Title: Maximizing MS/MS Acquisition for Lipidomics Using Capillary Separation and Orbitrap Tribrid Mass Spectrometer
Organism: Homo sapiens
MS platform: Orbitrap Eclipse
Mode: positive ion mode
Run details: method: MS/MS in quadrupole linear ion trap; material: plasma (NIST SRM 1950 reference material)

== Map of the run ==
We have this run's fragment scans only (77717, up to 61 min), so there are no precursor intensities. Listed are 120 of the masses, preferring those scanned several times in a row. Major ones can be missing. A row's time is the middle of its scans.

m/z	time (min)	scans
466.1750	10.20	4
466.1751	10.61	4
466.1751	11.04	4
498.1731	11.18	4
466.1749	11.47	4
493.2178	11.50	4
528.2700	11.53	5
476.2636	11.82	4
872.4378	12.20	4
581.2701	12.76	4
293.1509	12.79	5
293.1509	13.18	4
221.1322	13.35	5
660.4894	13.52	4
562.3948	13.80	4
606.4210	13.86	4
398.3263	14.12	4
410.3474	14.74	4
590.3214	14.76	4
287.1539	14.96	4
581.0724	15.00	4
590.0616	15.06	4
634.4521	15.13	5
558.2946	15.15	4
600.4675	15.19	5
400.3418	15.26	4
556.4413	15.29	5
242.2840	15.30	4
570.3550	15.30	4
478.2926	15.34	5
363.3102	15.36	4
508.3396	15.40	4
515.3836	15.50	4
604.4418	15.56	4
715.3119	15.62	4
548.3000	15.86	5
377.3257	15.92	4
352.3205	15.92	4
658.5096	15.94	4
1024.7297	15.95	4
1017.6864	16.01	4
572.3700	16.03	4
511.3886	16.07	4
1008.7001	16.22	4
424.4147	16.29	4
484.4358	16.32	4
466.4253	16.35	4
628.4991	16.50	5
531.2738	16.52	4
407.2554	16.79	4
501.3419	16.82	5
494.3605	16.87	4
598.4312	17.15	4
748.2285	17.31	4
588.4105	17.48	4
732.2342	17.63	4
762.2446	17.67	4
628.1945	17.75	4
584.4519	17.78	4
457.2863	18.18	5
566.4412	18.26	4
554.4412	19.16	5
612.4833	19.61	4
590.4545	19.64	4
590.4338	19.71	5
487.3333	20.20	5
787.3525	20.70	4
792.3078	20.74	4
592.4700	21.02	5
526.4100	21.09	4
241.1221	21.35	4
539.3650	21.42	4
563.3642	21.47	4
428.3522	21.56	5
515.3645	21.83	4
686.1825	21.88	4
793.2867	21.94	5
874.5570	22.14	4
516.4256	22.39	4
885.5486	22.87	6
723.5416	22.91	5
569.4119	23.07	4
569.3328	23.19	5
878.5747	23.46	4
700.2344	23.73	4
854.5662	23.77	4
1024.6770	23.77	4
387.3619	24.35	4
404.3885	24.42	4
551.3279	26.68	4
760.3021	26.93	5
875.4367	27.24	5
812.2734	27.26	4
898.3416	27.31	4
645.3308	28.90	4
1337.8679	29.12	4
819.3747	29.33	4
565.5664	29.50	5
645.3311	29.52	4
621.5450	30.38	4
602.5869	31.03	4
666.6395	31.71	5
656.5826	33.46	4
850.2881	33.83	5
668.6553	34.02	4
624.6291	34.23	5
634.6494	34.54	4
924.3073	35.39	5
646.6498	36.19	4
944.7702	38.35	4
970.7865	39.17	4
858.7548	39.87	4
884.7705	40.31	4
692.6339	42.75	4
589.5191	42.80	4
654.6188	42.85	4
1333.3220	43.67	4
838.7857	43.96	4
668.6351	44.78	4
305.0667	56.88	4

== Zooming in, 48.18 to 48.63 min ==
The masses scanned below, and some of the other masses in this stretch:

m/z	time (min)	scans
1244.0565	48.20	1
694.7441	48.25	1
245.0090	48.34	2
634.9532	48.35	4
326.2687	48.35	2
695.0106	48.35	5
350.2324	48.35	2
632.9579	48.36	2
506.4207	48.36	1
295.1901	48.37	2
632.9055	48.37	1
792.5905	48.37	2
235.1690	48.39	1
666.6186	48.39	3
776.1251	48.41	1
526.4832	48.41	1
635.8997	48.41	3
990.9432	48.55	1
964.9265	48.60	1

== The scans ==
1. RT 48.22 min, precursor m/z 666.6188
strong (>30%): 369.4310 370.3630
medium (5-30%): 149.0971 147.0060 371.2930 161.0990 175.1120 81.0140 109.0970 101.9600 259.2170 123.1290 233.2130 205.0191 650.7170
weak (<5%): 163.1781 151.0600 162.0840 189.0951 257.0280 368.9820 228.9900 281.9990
The ion is C45H80NO2+. This scan alone may not settle the call.

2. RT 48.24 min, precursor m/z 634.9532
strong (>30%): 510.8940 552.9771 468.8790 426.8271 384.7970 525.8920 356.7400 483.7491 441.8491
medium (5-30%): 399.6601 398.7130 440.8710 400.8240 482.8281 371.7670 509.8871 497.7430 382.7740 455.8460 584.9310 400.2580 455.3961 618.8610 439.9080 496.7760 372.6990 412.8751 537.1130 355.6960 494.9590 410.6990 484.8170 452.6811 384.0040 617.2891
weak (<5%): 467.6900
Likely inorganic or metal-containing ion. Estimated probability 0.65.

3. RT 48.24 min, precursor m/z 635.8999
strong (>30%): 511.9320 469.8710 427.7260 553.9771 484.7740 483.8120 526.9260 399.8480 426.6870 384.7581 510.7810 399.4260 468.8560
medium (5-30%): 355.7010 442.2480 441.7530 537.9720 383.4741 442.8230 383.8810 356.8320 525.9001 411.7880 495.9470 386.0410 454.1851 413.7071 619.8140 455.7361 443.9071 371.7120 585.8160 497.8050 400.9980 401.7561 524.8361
Likely inorganic or metal-containing ion. Estimated probability 0.65.

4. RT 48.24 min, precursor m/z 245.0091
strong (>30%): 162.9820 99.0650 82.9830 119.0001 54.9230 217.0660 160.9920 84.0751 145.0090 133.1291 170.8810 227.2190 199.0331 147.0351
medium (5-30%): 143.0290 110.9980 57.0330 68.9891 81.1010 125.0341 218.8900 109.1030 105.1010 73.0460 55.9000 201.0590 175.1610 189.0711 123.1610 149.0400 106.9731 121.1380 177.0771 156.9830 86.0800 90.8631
No confident formula. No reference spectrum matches.

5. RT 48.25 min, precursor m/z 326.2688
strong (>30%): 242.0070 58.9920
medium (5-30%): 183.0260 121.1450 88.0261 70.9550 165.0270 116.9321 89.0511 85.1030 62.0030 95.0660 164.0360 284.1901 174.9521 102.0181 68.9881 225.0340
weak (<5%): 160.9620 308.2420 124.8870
Peaks explained: 102.0181 C3H4NO3+, 62.0030 C4N+. Best ion formula, uncertain: C19H36NO3+. Some main peaks are unassigned, so the spectrum may be mixed.

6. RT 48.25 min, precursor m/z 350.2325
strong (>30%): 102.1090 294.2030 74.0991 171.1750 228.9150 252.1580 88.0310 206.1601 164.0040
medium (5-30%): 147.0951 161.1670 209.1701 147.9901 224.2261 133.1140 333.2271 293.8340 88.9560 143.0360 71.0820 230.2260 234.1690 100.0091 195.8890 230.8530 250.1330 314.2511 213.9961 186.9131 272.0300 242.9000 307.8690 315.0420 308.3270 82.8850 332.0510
Peaks explained: 252.1580 C14H22NO3+, 234.1690 C11H24NO4+. Best ion formula, uncertain: C20H32NO4+. Some main peaks are unassigned, so the spectrum may be mixed.

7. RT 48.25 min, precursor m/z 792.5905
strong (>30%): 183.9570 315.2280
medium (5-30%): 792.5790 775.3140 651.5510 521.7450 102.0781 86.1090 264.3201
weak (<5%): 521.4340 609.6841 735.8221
Best ion formula, uncertain: C46H83NO7P+.

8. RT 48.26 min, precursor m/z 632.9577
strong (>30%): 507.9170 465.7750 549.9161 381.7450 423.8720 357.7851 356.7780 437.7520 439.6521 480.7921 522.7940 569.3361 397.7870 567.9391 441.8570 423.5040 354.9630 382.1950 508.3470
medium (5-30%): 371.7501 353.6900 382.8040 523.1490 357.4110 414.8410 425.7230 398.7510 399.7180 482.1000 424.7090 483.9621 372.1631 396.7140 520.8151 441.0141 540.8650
Likely inorganic or metal-containing ion. Estimated probability 0.65.

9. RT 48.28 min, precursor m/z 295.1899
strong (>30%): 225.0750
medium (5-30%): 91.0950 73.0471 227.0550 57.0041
Likely siloxane background ion. This scan alone may not settle the call. Estimated probability 0.93.

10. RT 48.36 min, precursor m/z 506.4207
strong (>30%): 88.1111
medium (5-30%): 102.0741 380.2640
Best ion formula, uncertain: C31H56NO4+. Estimated probability 0.51.

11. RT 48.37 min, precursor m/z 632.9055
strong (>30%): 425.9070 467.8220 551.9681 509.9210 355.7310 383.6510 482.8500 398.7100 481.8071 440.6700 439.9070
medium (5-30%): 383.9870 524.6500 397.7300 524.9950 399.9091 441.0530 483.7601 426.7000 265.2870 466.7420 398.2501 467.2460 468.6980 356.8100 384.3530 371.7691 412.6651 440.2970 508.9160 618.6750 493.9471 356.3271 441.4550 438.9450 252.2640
Likely inorganic or metal-containing ion. Estimated probability 0.65.

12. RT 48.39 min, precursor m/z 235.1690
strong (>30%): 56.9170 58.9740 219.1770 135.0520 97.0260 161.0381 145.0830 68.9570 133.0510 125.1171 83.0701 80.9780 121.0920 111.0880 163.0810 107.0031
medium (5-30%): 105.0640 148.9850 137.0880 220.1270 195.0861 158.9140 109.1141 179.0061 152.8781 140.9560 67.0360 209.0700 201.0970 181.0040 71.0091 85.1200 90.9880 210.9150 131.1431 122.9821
Best ion formula, uncertain: C15H23O2+. Some main peaks are unassigned, so the spectrum may be mixed.

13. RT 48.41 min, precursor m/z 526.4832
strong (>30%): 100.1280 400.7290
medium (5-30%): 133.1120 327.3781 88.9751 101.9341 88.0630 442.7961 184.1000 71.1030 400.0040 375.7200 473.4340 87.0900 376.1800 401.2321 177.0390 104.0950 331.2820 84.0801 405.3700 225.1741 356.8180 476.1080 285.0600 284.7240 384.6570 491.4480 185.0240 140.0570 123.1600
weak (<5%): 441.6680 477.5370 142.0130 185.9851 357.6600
Fragments: 473.4340 C32H57O2+, 84.0801 C5H10N+. Best ion formula, uncertain: C32H64NO4+. Some main peaks are unassigned, so the spectrum may be mixed.

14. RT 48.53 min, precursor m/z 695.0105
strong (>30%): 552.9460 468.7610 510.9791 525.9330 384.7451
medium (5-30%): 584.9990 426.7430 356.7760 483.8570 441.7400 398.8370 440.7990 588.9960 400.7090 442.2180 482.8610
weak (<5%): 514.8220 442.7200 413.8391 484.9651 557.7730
Likely inorganic or metal-containing ion. Estimated probability 0.65.

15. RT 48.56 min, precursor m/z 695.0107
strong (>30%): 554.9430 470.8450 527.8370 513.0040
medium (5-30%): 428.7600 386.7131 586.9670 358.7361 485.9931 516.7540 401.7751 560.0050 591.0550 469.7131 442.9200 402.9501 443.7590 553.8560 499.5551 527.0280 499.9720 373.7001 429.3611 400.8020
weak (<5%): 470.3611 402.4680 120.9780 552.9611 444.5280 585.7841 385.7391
Likely inorganic or metal-containing ion. Estimated probability 0.65.

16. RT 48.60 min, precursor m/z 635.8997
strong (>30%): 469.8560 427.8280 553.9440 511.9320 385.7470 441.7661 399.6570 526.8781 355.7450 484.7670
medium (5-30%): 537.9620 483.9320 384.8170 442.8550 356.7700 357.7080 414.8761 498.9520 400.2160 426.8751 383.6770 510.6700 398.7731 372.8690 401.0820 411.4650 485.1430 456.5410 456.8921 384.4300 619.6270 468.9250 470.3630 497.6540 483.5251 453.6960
Likely inorganic or metal-containing ion. Estimated probability 0.65.

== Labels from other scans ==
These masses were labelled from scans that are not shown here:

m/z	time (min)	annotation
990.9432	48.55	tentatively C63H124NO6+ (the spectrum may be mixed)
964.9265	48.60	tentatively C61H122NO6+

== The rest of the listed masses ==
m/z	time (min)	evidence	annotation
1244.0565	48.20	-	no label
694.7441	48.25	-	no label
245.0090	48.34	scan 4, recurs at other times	no label (perhaps background, or a peak's tail)
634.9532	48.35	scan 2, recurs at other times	probably an inorganic or metal-containing ion (perhaps background, or a peak's tail)
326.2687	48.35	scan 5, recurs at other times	tentatively C19H36NO3+ (the spectrum may be mixed) (perhaps background, or a peak's tail)
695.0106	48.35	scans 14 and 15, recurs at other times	probably an inorganic or metal-containing ion (perhaps background, or a peak's tail)
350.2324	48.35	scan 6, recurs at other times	tentatively C20H32NO4+ (the spectrum may be mixed) (perhaps background, or a peak's tail)
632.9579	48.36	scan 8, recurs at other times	probably an inorganic or metal-containing ion (perhaps background, or a peak's tail)
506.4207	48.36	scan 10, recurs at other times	tentatively C31H56NO4+ (perhaps background, or a peak's tail)
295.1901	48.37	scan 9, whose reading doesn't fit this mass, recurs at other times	no label (perhaps background, or a peak's tail)
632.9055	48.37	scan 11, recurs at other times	probably an inorganic or metal-containing ion (perhaps background, or a peak's tail)
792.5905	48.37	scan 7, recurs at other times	tentatively C46H83NO7P+ (perhaps background, or a peak's tail)
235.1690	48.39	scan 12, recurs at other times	tentatively C15H23O2+ (the spectrum may be mixed) (perhaps background, or a peak's tail)
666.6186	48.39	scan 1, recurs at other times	probably C45H80NO2+ (perhaps background, or a peak's tail)
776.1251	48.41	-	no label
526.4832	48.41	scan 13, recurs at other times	tentatively C32H64NO4+ (the spectrum may be mixed) (perhaps background, or a peak's tail)
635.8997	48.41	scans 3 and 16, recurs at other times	probably an inorganic or metal-containing ion (perhaps background, or a peak's tail)